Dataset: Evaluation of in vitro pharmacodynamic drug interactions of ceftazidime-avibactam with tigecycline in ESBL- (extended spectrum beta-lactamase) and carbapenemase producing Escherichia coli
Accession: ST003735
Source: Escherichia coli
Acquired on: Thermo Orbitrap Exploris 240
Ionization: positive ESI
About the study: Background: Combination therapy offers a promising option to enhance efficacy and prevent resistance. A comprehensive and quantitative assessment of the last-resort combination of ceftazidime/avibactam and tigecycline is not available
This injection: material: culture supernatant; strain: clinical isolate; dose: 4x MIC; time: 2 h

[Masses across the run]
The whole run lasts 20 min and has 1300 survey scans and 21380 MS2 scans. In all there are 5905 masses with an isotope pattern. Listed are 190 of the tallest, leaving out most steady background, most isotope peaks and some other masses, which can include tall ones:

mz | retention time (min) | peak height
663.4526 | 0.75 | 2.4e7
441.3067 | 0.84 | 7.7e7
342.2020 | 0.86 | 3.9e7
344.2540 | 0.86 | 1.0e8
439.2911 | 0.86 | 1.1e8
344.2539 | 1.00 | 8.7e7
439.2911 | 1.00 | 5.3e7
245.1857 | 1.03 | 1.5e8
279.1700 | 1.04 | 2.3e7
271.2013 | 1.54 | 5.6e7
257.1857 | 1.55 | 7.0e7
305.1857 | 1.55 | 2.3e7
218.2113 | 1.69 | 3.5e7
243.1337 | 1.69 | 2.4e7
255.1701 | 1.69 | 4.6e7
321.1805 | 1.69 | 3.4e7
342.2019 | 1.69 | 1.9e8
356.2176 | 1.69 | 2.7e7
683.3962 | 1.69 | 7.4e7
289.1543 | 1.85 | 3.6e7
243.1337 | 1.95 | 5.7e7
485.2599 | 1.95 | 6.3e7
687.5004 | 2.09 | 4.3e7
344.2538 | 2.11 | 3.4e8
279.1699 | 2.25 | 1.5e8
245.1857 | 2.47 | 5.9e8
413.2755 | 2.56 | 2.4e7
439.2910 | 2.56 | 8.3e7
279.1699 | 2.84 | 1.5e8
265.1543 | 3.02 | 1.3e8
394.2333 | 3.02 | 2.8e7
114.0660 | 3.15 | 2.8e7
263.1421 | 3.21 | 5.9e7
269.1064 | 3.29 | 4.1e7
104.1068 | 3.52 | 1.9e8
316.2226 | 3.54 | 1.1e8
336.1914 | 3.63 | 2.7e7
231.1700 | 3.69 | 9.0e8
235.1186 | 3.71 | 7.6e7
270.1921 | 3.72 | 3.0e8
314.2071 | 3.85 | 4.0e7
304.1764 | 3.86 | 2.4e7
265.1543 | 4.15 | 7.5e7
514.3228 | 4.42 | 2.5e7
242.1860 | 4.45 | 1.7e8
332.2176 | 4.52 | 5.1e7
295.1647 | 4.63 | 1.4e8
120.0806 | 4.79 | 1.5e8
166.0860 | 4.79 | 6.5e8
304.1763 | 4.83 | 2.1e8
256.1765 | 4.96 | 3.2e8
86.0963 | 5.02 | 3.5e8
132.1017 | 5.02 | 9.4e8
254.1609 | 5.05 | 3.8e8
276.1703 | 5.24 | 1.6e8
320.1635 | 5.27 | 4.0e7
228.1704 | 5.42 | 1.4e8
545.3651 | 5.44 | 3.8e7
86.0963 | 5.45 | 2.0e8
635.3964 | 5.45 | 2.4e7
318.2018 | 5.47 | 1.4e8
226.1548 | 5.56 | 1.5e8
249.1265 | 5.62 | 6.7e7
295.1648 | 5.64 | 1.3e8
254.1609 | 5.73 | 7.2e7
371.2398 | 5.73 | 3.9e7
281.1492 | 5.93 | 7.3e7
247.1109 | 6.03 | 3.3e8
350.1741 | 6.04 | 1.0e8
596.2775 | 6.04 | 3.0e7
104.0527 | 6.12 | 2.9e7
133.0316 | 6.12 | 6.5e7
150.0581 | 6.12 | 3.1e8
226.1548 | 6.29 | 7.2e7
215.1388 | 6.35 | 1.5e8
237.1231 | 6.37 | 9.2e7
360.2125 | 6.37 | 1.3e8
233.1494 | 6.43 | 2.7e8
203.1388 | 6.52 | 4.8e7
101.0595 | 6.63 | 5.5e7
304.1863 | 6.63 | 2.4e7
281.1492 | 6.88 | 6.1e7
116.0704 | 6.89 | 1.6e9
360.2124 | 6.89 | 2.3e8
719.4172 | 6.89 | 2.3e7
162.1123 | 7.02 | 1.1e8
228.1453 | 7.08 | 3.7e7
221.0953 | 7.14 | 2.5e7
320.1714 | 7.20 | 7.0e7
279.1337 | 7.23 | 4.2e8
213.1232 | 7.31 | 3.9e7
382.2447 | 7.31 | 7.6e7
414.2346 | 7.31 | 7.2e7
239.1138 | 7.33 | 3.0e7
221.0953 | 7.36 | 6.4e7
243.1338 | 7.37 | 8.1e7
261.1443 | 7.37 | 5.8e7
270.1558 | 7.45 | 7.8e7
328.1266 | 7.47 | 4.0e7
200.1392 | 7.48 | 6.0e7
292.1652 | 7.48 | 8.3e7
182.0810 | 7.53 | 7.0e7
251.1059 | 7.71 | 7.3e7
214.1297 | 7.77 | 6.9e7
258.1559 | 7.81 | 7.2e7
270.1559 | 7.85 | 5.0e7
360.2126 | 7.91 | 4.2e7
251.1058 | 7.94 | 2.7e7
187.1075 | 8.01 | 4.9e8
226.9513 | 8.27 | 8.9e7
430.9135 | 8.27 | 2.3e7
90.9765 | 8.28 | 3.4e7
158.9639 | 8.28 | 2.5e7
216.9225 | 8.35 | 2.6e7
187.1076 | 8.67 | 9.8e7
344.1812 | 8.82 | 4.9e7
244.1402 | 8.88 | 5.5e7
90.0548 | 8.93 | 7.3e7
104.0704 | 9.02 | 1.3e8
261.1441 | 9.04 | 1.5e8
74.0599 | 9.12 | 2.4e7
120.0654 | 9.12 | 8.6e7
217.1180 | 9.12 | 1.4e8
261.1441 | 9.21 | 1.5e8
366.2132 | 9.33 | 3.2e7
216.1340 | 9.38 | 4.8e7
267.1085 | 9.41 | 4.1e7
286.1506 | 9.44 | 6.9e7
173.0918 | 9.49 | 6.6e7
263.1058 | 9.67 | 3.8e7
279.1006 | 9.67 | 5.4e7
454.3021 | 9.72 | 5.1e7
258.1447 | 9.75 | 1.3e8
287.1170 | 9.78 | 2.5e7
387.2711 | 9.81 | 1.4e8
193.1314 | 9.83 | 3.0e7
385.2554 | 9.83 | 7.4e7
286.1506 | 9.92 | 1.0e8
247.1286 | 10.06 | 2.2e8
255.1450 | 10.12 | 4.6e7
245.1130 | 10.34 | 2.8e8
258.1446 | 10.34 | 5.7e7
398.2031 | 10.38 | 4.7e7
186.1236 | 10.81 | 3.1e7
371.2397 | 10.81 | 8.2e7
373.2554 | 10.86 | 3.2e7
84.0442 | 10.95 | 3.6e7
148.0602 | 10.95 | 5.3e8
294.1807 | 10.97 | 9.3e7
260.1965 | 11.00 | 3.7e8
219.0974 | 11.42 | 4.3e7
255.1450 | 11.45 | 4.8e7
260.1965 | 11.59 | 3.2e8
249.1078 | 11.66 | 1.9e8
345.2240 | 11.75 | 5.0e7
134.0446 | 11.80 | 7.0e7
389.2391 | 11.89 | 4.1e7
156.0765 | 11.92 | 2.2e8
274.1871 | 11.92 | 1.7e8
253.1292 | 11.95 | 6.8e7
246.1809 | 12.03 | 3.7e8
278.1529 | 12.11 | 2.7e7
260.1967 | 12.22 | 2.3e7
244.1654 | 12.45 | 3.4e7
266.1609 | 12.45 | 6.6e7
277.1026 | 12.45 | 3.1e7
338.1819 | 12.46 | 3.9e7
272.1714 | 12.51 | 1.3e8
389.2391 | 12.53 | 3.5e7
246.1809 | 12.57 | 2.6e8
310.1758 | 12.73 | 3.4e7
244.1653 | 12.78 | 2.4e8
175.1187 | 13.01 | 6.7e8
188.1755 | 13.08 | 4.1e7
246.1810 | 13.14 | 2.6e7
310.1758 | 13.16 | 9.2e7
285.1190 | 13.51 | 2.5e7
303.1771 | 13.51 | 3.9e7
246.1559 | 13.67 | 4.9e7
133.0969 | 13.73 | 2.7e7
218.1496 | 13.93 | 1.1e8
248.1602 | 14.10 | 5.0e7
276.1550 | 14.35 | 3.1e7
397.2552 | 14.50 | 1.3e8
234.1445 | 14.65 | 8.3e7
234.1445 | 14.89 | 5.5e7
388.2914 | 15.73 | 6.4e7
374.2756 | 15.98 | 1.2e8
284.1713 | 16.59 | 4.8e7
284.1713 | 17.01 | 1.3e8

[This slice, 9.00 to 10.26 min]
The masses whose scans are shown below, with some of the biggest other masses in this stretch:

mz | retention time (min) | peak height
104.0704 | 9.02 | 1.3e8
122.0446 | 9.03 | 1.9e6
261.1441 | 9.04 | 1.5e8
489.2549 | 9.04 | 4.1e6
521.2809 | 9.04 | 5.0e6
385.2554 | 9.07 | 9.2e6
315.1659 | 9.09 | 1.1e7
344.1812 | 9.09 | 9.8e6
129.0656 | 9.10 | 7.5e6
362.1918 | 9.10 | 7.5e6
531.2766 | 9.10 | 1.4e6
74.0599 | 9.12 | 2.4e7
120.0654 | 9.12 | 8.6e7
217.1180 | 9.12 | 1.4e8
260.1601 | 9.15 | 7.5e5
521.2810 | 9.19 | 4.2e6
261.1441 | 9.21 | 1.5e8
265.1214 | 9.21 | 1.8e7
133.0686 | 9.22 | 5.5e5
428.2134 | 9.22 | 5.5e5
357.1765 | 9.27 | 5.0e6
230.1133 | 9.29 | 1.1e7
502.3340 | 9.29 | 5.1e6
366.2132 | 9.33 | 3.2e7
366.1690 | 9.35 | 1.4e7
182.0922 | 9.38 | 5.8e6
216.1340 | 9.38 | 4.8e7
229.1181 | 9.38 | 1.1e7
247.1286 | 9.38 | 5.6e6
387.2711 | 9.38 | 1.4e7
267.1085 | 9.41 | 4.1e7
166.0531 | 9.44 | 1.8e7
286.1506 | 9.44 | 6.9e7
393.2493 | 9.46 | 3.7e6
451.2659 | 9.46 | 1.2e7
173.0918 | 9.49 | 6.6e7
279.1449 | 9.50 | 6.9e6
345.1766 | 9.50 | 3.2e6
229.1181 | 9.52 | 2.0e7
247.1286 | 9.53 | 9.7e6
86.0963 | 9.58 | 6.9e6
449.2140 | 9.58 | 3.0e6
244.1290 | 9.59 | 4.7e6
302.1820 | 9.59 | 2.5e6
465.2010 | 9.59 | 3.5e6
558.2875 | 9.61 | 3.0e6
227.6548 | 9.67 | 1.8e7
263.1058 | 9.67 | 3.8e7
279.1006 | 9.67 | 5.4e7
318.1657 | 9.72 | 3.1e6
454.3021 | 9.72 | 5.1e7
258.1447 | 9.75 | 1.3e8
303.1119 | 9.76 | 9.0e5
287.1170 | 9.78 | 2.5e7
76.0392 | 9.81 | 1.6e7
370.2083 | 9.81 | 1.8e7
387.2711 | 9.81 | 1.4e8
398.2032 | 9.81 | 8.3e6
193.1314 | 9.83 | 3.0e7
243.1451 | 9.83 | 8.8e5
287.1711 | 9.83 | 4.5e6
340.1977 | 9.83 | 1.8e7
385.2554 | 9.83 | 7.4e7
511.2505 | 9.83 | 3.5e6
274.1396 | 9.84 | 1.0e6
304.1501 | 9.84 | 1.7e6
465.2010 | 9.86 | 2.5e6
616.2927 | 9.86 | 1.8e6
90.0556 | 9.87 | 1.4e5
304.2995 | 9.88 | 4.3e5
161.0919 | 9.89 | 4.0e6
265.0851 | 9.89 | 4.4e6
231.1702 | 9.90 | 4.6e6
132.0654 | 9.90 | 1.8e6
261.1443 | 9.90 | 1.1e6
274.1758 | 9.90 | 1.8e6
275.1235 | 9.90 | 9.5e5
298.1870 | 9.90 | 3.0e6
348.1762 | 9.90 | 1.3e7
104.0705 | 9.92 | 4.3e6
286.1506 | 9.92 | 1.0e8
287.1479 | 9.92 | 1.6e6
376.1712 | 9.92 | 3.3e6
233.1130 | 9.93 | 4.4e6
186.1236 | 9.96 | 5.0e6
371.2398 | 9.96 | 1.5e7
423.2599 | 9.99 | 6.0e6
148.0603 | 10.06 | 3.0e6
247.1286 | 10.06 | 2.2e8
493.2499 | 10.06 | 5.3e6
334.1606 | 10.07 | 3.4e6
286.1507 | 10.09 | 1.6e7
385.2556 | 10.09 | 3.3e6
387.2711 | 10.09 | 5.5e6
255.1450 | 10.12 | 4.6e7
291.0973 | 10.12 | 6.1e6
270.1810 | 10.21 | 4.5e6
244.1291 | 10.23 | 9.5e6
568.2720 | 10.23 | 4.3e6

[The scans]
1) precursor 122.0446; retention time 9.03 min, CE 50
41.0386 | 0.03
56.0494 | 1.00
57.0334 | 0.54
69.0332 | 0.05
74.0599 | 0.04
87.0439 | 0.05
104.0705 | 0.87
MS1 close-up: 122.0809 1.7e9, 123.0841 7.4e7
Tentative composition C3H8NO4+. The spectrum may be mixed.

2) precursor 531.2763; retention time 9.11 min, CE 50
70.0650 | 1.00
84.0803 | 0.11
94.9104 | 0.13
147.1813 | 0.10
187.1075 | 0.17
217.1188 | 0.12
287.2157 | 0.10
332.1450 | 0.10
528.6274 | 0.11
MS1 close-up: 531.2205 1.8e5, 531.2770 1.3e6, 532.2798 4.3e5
By mass alone: 84.0803 C5H10N+, 70.0650 C4H8N+. Often a marker: 70.0650 (proline immonium); isomers are possible.

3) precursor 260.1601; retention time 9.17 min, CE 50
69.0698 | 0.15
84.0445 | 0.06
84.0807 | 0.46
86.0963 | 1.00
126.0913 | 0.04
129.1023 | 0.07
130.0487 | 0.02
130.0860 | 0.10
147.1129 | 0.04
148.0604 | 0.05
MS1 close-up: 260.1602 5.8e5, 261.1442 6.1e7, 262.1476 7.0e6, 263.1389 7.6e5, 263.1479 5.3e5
Likely formula C11H21N3O4 ([M+H]+, ion C11H22N3O4+).
Annotated peaks:
69.0698 C5H9+
84.0445 C4H6NO+
84.0807 C5H10N+
86.0963 C5H12N+
129.1023 C6H13N2O+
130.0860 C6H12NO2+
148.0604 C5H10NO4+

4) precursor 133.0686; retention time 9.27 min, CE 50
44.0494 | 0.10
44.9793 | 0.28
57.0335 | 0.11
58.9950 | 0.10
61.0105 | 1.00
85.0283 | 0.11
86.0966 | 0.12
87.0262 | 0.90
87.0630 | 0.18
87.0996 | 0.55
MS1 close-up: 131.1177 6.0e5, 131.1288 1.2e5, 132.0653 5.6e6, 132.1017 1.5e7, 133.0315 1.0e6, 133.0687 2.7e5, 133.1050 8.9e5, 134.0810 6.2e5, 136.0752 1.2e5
The ion is C5H10NO3+. What was isolated is the M+1 isotope of that ion. The spectrum may be mixed.

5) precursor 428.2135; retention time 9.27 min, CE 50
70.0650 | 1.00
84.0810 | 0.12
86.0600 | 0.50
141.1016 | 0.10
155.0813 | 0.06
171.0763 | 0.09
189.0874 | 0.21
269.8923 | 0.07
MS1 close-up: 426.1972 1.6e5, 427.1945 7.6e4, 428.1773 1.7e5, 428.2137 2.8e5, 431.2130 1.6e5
Likely formula C18H29N5O7 ([M+H]+, ion C18H30N5O7+). Class: Polypeptides.
Annotated peaks:
70.0650 C4H8N+
84.0810 C5H10N+
86.0600 C4H8NO+
141.1016 C7H13N2O+
155.0813 C7H11N2O2+
171.0763 C7H11N2O3+
189.0874 C7H13N2O4+

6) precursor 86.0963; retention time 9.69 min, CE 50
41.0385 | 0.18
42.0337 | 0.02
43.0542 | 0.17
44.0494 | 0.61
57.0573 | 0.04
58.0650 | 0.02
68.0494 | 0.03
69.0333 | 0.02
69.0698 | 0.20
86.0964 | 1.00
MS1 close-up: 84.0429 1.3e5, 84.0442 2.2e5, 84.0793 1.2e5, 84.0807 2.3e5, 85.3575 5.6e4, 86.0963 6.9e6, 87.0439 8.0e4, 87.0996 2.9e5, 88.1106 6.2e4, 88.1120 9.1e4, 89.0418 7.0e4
The ion is C5H12N+. May be an in-source fragment.
Annotated peaks:
41.0385 C3H5+
43.0542 C3H7+
44.0494 C2H6N+
69.0698 C5H9+
86.0964 precursor

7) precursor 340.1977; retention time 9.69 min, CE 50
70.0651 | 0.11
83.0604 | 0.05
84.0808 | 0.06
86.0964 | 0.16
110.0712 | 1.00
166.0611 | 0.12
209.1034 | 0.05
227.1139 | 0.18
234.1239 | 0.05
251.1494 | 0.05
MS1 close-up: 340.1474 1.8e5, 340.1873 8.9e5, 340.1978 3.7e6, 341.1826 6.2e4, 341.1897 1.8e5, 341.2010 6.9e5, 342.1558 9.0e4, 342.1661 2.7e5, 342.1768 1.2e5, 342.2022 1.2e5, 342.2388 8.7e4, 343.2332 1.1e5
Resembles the [M+H]+ spectrum of Histidinyl-Isoleucine (CCC(C)C(NC(=O)C(N)Cc1c[nH]cn1)C(=O)O, m/z 269.1608); the precursor differs by +C3H5NO. Ion C15H26N5O4+, neutral C15H25N5O4. The scaffold is a hypothesis.
Annotated peaks:
70.0651 C4H8N+
83.0604 C4H7N2+
84.0808 C5H10N+
86.0964 C5H12N+
110.0712 C5H8N3+
166.0611 C7H8N3O2+
209.1034 C9H13N4O2+
227.1139 C9H15N4O3+
251.1494 C12H19N4O2+

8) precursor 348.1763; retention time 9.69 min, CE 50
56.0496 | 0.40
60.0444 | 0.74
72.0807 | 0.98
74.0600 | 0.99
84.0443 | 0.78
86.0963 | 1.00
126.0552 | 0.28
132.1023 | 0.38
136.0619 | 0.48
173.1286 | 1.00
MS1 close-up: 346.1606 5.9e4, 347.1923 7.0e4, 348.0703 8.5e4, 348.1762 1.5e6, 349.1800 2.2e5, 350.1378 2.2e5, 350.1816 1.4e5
Likely formula C14H25N3O7 ([M+H]+, ion C14H26N3O7+).
Annotated peaks:
56.0496 C3H6N+
60.0444 C2H6NO+
72.0807 C4H10N+
74.0600 C3H8NO+
84.0443 C4H6NO+
86.0963 C5H12N+
126.0552 C6H8NO2+
132.1023 C6H14NO2+
173.1286 C8H17N2O2+

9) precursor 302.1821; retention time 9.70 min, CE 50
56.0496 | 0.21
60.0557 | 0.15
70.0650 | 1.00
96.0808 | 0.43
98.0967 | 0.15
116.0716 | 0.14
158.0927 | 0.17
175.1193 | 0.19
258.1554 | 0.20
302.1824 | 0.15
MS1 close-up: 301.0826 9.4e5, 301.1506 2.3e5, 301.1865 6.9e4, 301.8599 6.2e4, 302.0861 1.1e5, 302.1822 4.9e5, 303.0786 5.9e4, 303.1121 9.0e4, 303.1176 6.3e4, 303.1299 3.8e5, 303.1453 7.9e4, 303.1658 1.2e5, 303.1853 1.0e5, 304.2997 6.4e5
The ion is C12H24N5O4+. Class: Carboxylic acids and derivatives.
Annotated peaks:
56.0496 C3H6N+
70.0650 C4H8N+
96.0808 C6H10N+
98.0967 C6H12N+
158.0927 C6H12N3O2+
175.1193 C6H15N4O2+
258.1554 C10H20N5O3+
302.1824 precursor

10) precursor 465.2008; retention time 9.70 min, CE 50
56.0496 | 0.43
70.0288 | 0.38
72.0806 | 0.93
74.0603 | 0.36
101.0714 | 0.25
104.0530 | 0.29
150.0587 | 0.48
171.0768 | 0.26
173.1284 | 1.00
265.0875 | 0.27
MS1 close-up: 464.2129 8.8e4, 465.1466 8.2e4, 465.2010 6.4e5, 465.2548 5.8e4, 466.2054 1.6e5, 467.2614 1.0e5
Likely formula C18H32N4O8S ([M+H]+, ion C18H33N4O8S+). Class: Carboxylic acids and derivatives.
Candidates for C18H32N4O8S [M+H]+, with the chance of each:
0.06 CSCCC(NC(=O)C(CC(=O)O)NC(=O)C(NC(=O)C(N)C(C)O)C(C)C)C(=O)O (in silico)
0.05 CSCCC(NC(=O)CC(NC(=O)C(NC(=O)C(N)C(C)O)C(C)C)C(=O)O)C(=O)O (in silico)
0.89 none of these
Annotated peaks:
56.0496 C3H6N+
70.0288 C3H4NO+
72.0806 C4H10N+
74.0603 C3H8NO+
101.0714 C4H9N2O+
104.0530 C4H10NS+
150.0587 C5H12NO2S+
171.0768 C7H11N2O3+
173.1284 C8H17N2O2+

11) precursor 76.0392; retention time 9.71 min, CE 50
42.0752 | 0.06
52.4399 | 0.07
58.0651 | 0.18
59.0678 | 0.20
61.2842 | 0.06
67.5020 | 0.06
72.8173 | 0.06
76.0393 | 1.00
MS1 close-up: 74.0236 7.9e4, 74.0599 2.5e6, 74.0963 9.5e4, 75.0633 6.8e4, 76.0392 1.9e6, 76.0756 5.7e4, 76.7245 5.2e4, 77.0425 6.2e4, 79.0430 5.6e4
Tentative composition C2H6NO2+. May be an in-source fragment.

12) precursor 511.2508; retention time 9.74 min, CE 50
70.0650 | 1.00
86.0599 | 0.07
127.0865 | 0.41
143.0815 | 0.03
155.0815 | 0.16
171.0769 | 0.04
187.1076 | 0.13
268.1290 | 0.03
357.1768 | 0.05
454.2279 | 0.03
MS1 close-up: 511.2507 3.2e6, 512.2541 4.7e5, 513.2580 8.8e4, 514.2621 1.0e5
Tentatively CC(NC(=O)C1CCCN1C(=O)CNC(=O)C1CC(O)CN1C(=O)C1CCCN1C(=O)CN)C(=O)O or a related isomer (C22H34N6O8, [M+H]+).
Annotated peaks:
70.0650 C4H8N+
86.0599 C4H8NO+
127.0865 C6H11N2O+
155.0815 C7H11N2O2+
187.1076 C8H15N2O3+
357.1768 C15H25N4O6+

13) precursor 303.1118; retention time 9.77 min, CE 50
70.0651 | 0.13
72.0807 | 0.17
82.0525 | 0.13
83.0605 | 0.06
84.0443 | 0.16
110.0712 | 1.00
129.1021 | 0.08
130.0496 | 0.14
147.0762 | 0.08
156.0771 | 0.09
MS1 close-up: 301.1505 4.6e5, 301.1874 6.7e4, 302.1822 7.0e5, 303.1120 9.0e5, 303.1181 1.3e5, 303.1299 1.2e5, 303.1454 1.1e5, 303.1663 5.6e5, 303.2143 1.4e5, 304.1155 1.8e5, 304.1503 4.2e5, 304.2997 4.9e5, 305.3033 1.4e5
Tentative composition C11H19N4O4S+. The spectrum may be mixed.
Annotated peaks:
70.0651 C4H8N+
72.0807 C4H10N+
83.0605 C4H7N2+
84.0443 C4H6NO+
110.0712 C5H8N3+
129.1021 C6H13N2O+
130.0496 C5H8NO3+
147.0762 C5H11N2O3+
156.0771 C6H10N3O2+

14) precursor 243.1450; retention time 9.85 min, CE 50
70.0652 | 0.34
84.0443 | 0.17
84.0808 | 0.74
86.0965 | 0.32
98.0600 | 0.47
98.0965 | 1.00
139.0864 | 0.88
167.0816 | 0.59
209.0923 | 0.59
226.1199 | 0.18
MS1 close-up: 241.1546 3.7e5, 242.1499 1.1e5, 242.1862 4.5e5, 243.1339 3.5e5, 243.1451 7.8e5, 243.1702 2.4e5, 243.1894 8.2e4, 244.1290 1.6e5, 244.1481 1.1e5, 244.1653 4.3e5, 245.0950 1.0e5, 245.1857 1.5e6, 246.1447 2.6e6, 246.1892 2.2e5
The ion is C10H19N4O3+.
Candidates for C10H18N4O3 [M+H]+, with the chance of each:
0.20 2-amino-N-(2-oxoazepan-3-yl)butanediamide, NC(=O)CC(N)C(=O)NC1CCCCNC1=O
0.80 none of these
Annotated peaks:
70.0652 C4H8N+
84.0443 C4H6NO+
84.0808 C5H10N+
86.0965 C5H12N+
98.0600 C5H8NO+
98.0965 C6H12N+
139.0864 C7H11N2O+
167.0816 C8H11N2O2+

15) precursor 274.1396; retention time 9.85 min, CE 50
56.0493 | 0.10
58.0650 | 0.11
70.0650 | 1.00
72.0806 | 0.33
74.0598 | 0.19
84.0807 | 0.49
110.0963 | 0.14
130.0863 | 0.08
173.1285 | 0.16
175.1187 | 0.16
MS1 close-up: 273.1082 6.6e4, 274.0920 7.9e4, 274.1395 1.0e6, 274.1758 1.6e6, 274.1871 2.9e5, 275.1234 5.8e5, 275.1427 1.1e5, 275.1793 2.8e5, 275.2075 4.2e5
Likely formula C11H19N3O5 ([M+H]+, ion C11H20N3O5+).
Annotated peaks:
56.0493 C3H6N+
58.0650 C3H8N+
70.0650 C4H8N+
72.0806 C4H10N+
74.0598 C3H8NO+
84.0807 C5H10N+
110.0963 C7H12N+
130.0863 C6H12NO2+
173.1285 C8H17N2O2+

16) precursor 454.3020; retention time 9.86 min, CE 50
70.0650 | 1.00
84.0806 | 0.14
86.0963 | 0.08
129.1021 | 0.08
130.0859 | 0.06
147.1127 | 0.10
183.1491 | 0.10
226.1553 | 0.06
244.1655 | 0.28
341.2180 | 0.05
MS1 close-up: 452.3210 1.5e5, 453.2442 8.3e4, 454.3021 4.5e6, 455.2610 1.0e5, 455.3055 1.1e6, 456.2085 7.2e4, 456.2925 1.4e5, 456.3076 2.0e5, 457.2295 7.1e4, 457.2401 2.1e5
Likely formula C22H39N5O5 ([M+H]+, ion C22H40N5O5+). Class: Polypeptides.
Candidates for C22H39N5O5 [M+H]+, with the chance of each:
0.20 CCC(C)C(N)C(=O)N1CCCC1C(=O)N1CCCC1C(=O)NC(CCCCN)C(=O)O (in silico)
0.80 none of these
Annotated peaks:
70.0650 C4H8N+
84.0806 C5H10N+
86.0963 C5H12N+
129.1021 C6H13N2O+
130.0859 C6H12NO2+
147.1127 C6H15N2O2+
183.1491 C10H19N2O+
226.1553 C11H20N3O2+
244.1655 C11H22N3O3+
341.2180 C16H29N4O4+

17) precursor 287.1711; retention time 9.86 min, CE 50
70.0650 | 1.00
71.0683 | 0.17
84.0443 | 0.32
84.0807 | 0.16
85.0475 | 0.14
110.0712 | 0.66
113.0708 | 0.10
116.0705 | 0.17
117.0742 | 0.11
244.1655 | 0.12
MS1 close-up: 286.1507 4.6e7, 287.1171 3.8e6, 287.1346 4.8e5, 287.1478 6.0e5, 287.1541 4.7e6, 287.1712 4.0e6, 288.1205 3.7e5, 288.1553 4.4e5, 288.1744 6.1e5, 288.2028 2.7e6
Likely formula C12H22N4O4 ([M+H]+, ion C12H23N4O4+).
Annotated peaks:
70.0650 C4H8N+
84.0443 C4H6NO+
84.0807 C5H10N+
110.0712 C5H8N3+
113.0708 C5H9N2O+
116.0705 C5H10NO2+
244.1655 C11H22N3O3+

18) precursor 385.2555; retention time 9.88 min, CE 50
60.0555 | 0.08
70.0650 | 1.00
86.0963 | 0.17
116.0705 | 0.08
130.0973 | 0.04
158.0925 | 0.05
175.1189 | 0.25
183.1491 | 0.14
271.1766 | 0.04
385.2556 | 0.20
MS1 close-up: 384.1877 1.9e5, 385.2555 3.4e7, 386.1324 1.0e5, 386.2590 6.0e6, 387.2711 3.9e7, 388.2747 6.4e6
Likely formula C17H32N6O4 ([M+H]+, ion C17H33N6O4+). Class: Polypeptides.
Candidates for C17H32N6O4 [M+H]+, with the chance of each:
0.34 prolylisoleucylarginine, CCC(C)C(NC(=O)C1CCCN1)C(=O)NC(CCCN=C(N)N)C(=O)O
0.05 Pro-Leu-Arg, CC(C)CC(NC(=O)C1CCCN1)C(=O)NC(CCCN=C(N)N)C(=O)O
0.61 none of these
Annotated peaks:
70.0650 C4H8N+
86.0963 C5H12N+
116.0705 C5H10NO2+
158.0925 C6H12N3O2+
175.1189 C6H15N4O2+
183.1491 C10H19N2O+
385.2556 precursor

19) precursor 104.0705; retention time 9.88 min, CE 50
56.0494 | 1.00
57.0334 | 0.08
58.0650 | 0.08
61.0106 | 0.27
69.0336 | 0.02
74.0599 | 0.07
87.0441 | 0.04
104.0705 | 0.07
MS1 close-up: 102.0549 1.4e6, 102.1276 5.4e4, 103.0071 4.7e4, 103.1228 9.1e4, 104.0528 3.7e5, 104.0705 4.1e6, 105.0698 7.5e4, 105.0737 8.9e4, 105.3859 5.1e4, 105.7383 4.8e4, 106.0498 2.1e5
The ion is C4H10NO2+.
Annotated peaks:
56.0494 C3H6N+
57.0334 C3H5O+
58.0650 C3H8N+
74.0599 C3H8NO+
104.0705 precursor

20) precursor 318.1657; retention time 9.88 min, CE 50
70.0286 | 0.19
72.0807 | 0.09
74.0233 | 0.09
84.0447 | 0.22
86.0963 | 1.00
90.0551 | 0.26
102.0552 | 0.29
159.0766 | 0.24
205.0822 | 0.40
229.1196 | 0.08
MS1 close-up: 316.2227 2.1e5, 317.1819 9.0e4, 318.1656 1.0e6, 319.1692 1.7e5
Likely formula C13H23N3O6 ([M+H]+, ion C13H24N3O6+). Class: Carboxylic acids and derivatives.
Candidates for C13H23N3O6 [M+H]+, with the chance of each:
0.15 Leu-Asp-Ala, CC(C)CC(N)C(=O)NC(CC(=O)O)C(=O)NC(C)C(=O)O
0.08 Ile-Asp-Ala, CCC(C)C(N)C(=O)NC(CC(=O)O)C(=O)NC(C)C(=O)O
0.77 none of these
Annotated peaks:
70.0286 C3H4NO+
72.0807 C4H10N+
74.0233 C2H4NO2+
84.0447 C4H6NO+
86.0963 C5H12N+
90.0551 C3H8NO2+
102.0552 C4H8NO2+
159.0766 C6H11N2O3+
205.0822 C7H13N2O5+

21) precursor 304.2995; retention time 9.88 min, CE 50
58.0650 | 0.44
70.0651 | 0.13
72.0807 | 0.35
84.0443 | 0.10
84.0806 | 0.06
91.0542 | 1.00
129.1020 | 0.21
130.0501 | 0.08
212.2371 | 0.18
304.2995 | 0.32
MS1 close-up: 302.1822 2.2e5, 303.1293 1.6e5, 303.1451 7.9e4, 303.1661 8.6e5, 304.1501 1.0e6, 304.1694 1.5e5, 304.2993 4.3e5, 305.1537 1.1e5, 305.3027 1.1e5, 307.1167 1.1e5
Benzododecinium, CCCCCCCCCCCC[N+](C)(C)Cc1ccccc1 or a close isomer (C21H38N, [M]+). Class: Benzene and substituted derivatives.
Annotated peaks:
58.0650 C3H8N+
70.0651 C4H8N+
72.0807 C4H10N+
84.0806 C5H10N+
91.0542 C7H7+
212.2371 C14H30N+
304.2995 precursor

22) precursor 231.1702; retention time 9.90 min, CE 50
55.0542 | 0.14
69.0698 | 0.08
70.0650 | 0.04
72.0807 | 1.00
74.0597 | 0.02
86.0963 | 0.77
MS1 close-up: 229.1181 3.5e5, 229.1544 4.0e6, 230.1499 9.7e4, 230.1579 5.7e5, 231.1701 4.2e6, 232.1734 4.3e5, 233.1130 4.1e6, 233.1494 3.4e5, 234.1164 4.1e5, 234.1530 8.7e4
Likely formula C11H22N2O3 ([M+H]+, ion C11H23N2O3+). Class: Carboxylic acids and derivatives.
Annotated peaks:
55.0542 C4H7+
69.0698 C5H9+
72.0807 C4H10N+
86.0963 C5H12N+

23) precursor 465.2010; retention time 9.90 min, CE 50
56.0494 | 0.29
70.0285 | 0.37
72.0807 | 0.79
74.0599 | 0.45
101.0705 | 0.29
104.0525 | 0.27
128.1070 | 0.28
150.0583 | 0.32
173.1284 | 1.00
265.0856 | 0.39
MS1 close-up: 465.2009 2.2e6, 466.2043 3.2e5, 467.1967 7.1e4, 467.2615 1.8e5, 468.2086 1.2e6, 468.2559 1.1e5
Likely formula C18H32N4O8S ([M+H]+, ion C18H33N4O8S+). Class: Carboxylic acids and derivatives.
Candidates for C18H32N4O8S [M+H]+, with the chance of each:
0.06 CSCCC(NC(=O)C(CC(=O)O)NC(=O)C(NC(=O)C(N)C(C)O)C(C)C)C(=O)O (in silico)
0.05 CSCCC(NC(=O)CC(NC(=O)C(NC(=O)C(N)C(C)O)C(C)C)C(=O)O)C(=O)O (in silico)
0.89 none of these
Annotated peaks:
56.0494 C3H6N+
70.0285 C3H4NO+
72.0807 C4H10N+
74.0599 C3H8NO+
101.0705 C4H9N2O+
104.0525 C4H10NS+
128.1070 C7H14NO+
150.0583 C5H12NO2S+
173.1284 C8H17N2O2+
265.0856 C9H17N2O5S+

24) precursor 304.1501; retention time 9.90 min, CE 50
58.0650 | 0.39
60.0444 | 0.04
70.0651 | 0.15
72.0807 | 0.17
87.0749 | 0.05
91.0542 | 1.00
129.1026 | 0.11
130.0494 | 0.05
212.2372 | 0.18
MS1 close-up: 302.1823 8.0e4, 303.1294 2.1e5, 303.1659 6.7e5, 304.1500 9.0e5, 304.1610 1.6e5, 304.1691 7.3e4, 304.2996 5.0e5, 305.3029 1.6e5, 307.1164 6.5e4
Likely formula C12H21N3O6 ([M+H]+, ion C12H22N3O6+).
Annotated peaks:
58.0650 C3H8N+
60.0444 C2H6NO+
70.0651 C4H8N+
72.0807 C4H10N+
91.0542 C7H7+
129.1026 C6H13N2O+
130.0494 C5H8NO3+

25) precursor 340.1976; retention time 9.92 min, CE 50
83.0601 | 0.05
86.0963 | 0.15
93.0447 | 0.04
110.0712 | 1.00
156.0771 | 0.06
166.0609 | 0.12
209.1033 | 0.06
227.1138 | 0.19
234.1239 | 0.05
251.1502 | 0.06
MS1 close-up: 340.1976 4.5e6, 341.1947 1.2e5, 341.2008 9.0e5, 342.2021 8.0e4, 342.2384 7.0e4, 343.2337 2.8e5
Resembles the [M+H]+ spectrum of Histidinyl-Isoleucine (CCC(C)C(NC(=O)C(N)Cc1c[nH]cn1)C(=O)O, m/z 269.1608); the precursor differs by +C3H5NO. Formula C15H25N5O4, [M+H]+. Likely change: an alanine-size residue added. The formula is firmer than the structure.
Annotated peaks:
83.0601 C4H7N2+
86.0963 C5H12N+
93.0447 C5H5N2+
110.0712 C5H8N3+
156.0771 C6H10N3O2+
166.0609 C7H8N3O2+
209.1033 C9H13N4O2+
227.1138 C9H15N4O3+
251.1502 C12H19N4O2+

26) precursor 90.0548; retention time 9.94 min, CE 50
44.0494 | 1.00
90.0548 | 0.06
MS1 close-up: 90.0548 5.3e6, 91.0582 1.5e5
The ion is C3H8NO2+. Class: Carboxylic acids and derivatives. May be an in-source fragment.
Annotated peaks:
44.0494 C2H6N+
90.0548 precursor

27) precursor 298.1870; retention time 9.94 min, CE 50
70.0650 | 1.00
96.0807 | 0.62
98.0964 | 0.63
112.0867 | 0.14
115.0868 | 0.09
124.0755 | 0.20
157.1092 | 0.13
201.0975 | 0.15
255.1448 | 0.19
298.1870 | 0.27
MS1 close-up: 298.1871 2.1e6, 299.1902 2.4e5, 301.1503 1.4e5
The ion is C13H24N5O3+. Class: Carboxylic acids and derivatives.
Annotated peaks:
70.0650 C4H8N+
96.0807 C6H10N+
98.0964 C6H12N+
112.0867 C5H10N3+
115.0868 C5H11N2O+
124.0755 C7H10NO+
157.1092 C6H13N4O+
201.0975 C7H13N4O3+
255.1448 C11H19N4O3+
298.1870 precursor

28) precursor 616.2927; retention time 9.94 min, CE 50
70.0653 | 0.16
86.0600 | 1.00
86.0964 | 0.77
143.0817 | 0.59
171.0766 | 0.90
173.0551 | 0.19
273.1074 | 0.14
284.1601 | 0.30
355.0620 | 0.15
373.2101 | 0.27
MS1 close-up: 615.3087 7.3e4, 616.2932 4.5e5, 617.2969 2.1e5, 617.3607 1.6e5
Likely formula C25H41N7O11 ([M+H]+, ion C25H42N7O11+). Class: Carboxylic acids and derivatives.
Annotated peaks:
70.0653 C4H8N+
86.0600 C4H8NO+
86.0964 C5H12N+
143.0817 C6H11N2O2+
171.0766 C7H11N2O3+
173.0551 C6H9N2O4+
273.1074 C11H17N2O6+
284.1601 C13H22N3O4+
355.0620 C11H11N6O8+

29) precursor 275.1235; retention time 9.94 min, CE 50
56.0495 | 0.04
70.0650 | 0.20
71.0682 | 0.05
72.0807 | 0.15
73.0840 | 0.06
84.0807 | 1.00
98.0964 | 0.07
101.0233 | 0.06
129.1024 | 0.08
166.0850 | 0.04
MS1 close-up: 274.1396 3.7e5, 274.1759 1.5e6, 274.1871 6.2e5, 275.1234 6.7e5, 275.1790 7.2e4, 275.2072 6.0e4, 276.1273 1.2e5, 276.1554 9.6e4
Likely formula C11H18N2O6 ([M+H]+, ion C11H19N2O6+). Class: Carboxylic acids and derivatives.
Candidates for C11H18N2O6 [M+H]+, with the chance of each:
0.14 NCCCCC(NC(=O)CCC(=O)C(=O)O)C(=O)O (in silico)
0.06 NCCCCC(NC(=O)C(=O)CCC(=O)O)C(=O)O (in silico)
0.80 none of these
Annotated peaks:
56.0495 C3H6N+
70.0650 C4H8N+
72.0807 C4H10N+
84.0807 C5H10N+
98.0964 C6H12N+
101.0233 C4H5O3+
129.1024 C6H13N2O+

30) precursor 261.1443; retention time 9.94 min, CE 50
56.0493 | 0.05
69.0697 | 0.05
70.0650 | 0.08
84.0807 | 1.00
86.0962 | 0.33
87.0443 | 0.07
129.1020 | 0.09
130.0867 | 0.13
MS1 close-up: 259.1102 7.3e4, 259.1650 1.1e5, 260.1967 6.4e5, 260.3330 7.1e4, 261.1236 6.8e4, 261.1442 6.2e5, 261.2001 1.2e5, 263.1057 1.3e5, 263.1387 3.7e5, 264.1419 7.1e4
The ion is C11H21N2O5+. Class: Carboxylic acids and derivatives.
Annotated peaks:
56.0493 C3H6N+
69.0697 C5H9+
70.0650 C4H8N+
84.0807 C5H10N+
86.0962 C5H12N+
87.0443 C4H7O2+
129.1020 C6H13N2O+
130.0867 C6H12NO2+

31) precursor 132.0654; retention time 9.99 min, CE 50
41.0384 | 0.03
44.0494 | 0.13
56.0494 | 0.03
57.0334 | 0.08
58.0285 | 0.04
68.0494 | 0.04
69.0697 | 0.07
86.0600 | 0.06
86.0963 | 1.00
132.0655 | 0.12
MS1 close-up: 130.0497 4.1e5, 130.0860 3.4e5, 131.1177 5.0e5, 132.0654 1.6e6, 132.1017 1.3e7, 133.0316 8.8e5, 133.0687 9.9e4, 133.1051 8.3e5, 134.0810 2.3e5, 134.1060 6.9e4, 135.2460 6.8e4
The ion is C5H10NO3+. Much of the strong signal is not assigned to this ion. The spectrum may be mixed.

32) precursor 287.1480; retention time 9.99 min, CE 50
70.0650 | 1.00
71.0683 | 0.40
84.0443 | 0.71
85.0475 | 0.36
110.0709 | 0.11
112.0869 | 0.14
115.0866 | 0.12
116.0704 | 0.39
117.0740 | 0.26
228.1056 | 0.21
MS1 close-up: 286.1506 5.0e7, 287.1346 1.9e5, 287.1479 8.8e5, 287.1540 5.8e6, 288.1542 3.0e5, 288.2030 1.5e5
By mass alone: 116.0704 C5H10NO2+, 115.0866 C5H11N2O+, 112.0869 C5H10N3+, 110.0709 C5H8N3+, 84.0443 C4H6NO+, 70.0650 C4H8N+. Often a marker: 84.0443 (glutamate or glutamine fragment), 70.0650 (proline immonium); isomers are possible. The spectrum may be mixed.

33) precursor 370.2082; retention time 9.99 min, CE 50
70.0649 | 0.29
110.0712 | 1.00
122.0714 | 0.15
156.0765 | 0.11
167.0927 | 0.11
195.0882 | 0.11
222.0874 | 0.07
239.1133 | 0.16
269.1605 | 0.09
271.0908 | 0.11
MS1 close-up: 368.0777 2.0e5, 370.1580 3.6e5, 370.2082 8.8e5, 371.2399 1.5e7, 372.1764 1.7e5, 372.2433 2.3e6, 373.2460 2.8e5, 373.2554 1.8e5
Tentatively CCC(C)C(NC(=O)C(Cc1cnc[nH]1)NC(=O)C(N)C(C)O)C(=O)O or a related isomer (C16H27N5O5, [M+H]+). Class: Polypeptides.
Annotated peaks:
70.0649 C4H8N+
110.0712 C5H8N3+
122.0714 C6H8N3+
156.0765 C6H10N3O2+
167.0927 C7H11N4O+
195.0882 C8H11N4O2+
222.0874 C10H12N3O3+
239.1133 C10H15N4O3+
269.1605 C12H21N4O3+
271.0908 C9H13N5O5+•

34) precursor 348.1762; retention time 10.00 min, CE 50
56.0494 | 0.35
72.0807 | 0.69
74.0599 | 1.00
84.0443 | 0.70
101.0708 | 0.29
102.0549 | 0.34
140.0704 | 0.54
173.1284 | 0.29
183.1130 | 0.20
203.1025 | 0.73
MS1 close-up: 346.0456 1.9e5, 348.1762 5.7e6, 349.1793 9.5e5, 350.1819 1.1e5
Tentatively Thr-Val-Glu, CC(C)C(NC(=O)C(N)C(C)O)C(=O)NC(CCC(=O)O)C(=O)O or a related isomer (C14H25N3O7, [M+H]+).
Candidates for C14H25N3O7 [M+H]+, with the chance of each:
0.43 Thr-Val-Glu, CC(C)C(NC(=O)C(N)C(C)O)C(=O)NC(CCC(=O)O)C(=O)O
0.57 none of these
Annotated peaks:
56.0494 C3H6N+
72.0807 C4H10N+
74.0599 C3H8NO+
84.0443 C4H6NO+
101.0708 C4H9N2O+
102.0549 C4H8NO2+
140.0704 C7H10NO2+
173.1284 C8H17N2O2+
183.1130 C9H15N2O2+
203.1025 C8H15N2O4+

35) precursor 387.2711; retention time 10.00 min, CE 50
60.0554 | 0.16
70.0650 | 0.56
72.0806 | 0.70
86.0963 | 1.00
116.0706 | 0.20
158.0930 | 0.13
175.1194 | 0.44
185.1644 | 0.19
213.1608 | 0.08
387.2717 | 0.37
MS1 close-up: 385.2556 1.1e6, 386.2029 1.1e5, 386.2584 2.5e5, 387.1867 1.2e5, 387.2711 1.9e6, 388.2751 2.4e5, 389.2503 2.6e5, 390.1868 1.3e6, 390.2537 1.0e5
Tentatively VIR, CCC(C)C(NC(=O)C(N)C(C)C)C(=O)NC(CCCN=C(N)N)C(=O)O or a related isomer (C17H34N6O4, [M+H]+). Class: Polypeptides.
Candidates for C17H34N6O4 [M+H]+, with the chance of each:
0.18 VIR, CCC(C)C(NC(=O)C(N)C(C)C)C(=O)NC(CCCN=C(N)N)C(=O)O
0.10 valylleucylarginine, CC(C)CC(NC(=O)C(N)C(C)C)C(=O)NC(CCCN=C(N)N)C(=O)O
0.72 none of these
Annotated peaks:
70.0650 C4H8N+
72.0806 C4H10N+
86.0963 C5H12N+
116.0706 C5H10NO2+
158.0930 C6H12N3O2+
175.1194 C6H15N4O2+
185.1644 C10H21N2O+
387.2717 precursor

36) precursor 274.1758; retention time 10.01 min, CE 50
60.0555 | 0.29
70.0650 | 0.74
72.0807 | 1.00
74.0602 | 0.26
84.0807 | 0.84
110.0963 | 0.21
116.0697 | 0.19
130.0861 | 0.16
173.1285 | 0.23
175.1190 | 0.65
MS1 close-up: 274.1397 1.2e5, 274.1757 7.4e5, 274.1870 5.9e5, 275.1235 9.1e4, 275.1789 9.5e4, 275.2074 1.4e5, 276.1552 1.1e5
Tentative composition C12H24N3O4+.
Annotated peaks:
70.0650 C4H8N+
72.0807 C4H10N+
74.0602 C3H8NO+
84.0807 C5H10N+
110.0963 C7H12N+
116.0697 C5H10NO2+
130.0861 C6H12NO2+
173.1285 C8H17N2O2+

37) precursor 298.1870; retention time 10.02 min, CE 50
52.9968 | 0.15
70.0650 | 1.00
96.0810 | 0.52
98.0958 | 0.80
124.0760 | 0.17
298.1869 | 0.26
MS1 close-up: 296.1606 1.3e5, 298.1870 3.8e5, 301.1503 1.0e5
Tentative composition C13H24N5O3+.
Annotated peaks:
70.0650 C4H8N+
96.0810 C6H10N+
98.0958 C6H12N+
124.0760 C7H10NO+
298.1869 precursor

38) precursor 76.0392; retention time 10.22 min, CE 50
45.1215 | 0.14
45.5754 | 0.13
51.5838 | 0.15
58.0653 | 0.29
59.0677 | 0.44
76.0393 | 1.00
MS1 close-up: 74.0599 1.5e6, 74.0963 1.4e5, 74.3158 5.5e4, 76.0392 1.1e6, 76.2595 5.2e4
Tentative composition C2H6NO2+.

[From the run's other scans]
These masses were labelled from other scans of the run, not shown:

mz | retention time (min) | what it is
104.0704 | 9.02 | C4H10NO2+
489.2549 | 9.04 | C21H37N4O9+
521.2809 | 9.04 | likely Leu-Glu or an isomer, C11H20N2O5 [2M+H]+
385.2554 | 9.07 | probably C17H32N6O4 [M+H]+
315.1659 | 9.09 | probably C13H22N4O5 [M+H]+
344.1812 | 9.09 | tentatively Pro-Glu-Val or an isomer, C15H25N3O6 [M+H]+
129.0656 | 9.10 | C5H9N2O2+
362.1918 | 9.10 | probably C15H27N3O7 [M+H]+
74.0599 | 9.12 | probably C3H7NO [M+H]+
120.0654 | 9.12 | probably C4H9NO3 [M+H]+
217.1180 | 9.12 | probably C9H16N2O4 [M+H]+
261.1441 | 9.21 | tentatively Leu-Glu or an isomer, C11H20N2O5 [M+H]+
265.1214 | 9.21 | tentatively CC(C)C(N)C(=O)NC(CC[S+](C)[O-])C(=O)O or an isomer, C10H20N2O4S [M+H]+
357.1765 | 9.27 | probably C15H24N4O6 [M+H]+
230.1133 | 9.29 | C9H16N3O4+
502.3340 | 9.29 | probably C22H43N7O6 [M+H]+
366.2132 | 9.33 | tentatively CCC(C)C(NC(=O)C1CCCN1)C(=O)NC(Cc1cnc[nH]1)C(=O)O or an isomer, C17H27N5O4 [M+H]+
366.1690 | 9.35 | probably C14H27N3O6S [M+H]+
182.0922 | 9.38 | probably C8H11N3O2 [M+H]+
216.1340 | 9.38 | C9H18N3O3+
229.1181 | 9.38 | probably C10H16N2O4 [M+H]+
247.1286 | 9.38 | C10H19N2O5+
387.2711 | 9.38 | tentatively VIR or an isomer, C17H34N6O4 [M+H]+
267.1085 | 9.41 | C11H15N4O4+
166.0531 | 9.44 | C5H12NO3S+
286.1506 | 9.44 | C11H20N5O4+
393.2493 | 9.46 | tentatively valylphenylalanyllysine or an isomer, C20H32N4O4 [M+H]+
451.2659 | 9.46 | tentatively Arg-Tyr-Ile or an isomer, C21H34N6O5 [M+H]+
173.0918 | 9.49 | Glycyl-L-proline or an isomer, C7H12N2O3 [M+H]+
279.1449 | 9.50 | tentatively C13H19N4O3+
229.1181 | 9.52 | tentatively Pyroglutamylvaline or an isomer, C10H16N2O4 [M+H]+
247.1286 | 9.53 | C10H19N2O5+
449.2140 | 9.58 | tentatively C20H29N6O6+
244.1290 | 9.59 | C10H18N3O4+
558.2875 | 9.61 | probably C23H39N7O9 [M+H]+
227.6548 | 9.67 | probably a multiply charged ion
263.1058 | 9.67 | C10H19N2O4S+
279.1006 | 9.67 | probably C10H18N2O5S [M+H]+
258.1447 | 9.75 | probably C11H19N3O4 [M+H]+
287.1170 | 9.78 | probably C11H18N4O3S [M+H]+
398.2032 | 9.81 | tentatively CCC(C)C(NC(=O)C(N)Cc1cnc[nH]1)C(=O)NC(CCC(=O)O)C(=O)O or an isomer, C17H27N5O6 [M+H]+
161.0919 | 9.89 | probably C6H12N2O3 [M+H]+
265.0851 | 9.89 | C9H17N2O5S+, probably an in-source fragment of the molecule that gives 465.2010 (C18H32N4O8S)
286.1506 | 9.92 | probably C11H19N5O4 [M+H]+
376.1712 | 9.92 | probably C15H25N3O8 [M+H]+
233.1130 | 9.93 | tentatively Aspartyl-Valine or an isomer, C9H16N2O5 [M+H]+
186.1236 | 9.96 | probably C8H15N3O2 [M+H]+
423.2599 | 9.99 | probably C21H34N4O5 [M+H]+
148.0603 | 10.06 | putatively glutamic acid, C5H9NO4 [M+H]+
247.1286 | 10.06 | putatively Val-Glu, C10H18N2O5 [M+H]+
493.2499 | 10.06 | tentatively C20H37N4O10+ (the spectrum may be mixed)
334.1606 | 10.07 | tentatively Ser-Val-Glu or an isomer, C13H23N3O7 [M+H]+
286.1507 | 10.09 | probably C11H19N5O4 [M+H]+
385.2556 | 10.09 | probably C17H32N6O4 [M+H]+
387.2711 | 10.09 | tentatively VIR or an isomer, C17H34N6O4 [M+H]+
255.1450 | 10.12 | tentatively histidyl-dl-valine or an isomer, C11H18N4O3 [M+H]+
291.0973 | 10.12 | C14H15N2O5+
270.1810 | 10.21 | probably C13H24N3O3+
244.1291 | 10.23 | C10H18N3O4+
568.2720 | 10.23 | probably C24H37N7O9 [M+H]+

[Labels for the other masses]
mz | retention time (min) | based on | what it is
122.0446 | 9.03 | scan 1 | tentatively C3H8NO4+ (the spectrum may be mixed)
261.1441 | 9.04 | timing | probably [M+H]+ of the molecule that gives 521.2809 (likely Leu-Glu or an isomer)
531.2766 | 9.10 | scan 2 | no label
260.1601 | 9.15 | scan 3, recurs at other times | probably C11H21N3O4 [M+H]+ (perhaps background, or a peak's tail)
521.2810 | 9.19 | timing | probably [2M+H]+ of the molecule that gives 261.1441 (tentatively Leu-Glu or an isomer)
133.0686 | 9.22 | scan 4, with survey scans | probably an isotope peak of 132.0653
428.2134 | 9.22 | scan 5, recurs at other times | probably C18H29N5O7 [M+H]+ (perhaps background, or a peak's tail)
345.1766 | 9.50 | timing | probably [2M+H]+ of the molecule that gives 173.0918 (Glycyl-L-proline or an isomer)
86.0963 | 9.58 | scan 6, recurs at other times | C5H12N+ (perhaps background, or a peak's tail)
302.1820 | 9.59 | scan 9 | C12H24N5O4+
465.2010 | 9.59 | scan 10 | probably C18H32N4O8S [M+H]+
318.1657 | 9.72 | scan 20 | probably C13H23N3O6 [M+H]+
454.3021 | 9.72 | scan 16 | probably C22H39N5O5 [M+H]+
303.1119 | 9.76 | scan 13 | tentatively C11H19N4O4S+ (the spectrum may be mixed)
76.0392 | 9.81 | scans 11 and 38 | tentatively C2H6NO2+
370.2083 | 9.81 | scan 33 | tentatively CCC(C)C(NC(=O)C(Cc1cnc[nH]1)NC(=O)C(N)C(C)O)C(=O)O or an isomer, C16H27N5O5 [M+H]+
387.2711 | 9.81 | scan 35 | tentatively VIR or an isomer, C17H34N6O4 [M+H]+
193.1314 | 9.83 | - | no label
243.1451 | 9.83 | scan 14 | C10H19N4O3+
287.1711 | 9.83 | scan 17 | probably C12H22N4O4 [M+H]+
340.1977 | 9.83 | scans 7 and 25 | probably C15H25N5O4 [M+H]+
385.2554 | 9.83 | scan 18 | probably C17H32N6O4 [M+H]+
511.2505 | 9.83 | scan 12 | tentatively CC(NC(=O)C1CCCN1C(=O)CNC(=O)C1CC(O)CN1C(=O)C1CCCN1C(=O)CN)C(=O)O or an isomer, C22H34N6O8 [M+H]+
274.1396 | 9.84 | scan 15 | probably C11H19N3O5 [M+H]+
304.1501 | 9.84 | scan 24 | probably C12H21N3O6 [M+H]+
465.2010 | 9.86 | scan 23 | probably C18H32N4O8S [M+H]+
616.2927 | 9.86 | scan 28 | probably C25H41N7O11 [M+H]+
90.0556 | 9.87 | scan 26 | C3H8NO2+
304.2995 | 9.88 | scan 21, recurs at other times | Benzododecinium or an isomer, C21H38N [M]+, usually a lab contaminant (perhaps background, or a peak's tail)
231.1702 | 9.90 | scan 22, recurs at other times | probably C11H22N2O3 [M+H]+ (perhaps background, or a peak's tail)
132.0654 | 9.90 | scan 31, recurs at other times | probably C5H10NO3+ (the spectrum may be mixed) (perhaps background, or a peak's tail)
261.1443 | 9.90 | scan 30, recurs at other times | C11H21N2O5+ (perhaps background, or a peak's tail)
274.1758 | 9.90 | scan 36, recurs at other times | tentatively C12H24N3O4+ (perhaps background, or a peak's tail)
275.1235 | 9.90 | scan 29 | probably C11H18N2O6 [M+H]+
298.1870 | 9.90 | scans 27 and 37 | C13H24N5O3+
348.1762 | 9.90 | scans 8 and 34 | tentatively Thr-Val-Glu or an isomer, C14H25N3O7 [M+H]+
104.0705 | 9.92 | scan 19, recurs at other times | C4H10NO2+ (perhaps background, or a peak's tail)
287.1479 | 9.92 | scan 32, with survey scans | probably an isotope peak of 286.1506
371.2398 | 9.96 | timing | probably [2M+H]+ of the molecule that gives 186.1236 (C8H15N3O2)

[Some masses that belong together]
- At 9.04 min, 2 masses probably come from one molecule, likely Leu-Glu or an isomer (C11H20N2O5): 521.2809 [2M+H]+ and 261.1441 [M+H]+.
- At 9.21 min, 2 masses probably come from one molecule, tentatively Leu-Glu or an isomer (C11H20N2O5): 261.1441 [M+H]+ and 521.2810 [2M+H]+.
- At 9.49 min, 2 masses probably come from one molecule, Glycyl-L-proline or an isomer (C7H12N2O3): 173.0918 [M+H]+ and 345.1766 [2M+H]+.
- At 9.86 min, 2 masses probably come from one molecule, C18H32N4O8S: 465.2010 [M+H]+ and 265.0851 fragment.
- At 9.96 min, 2 masses probably come from one molecule, C8H15N3O2: 186.1236 [M+H]+ and 371.2398 [2M+H]+.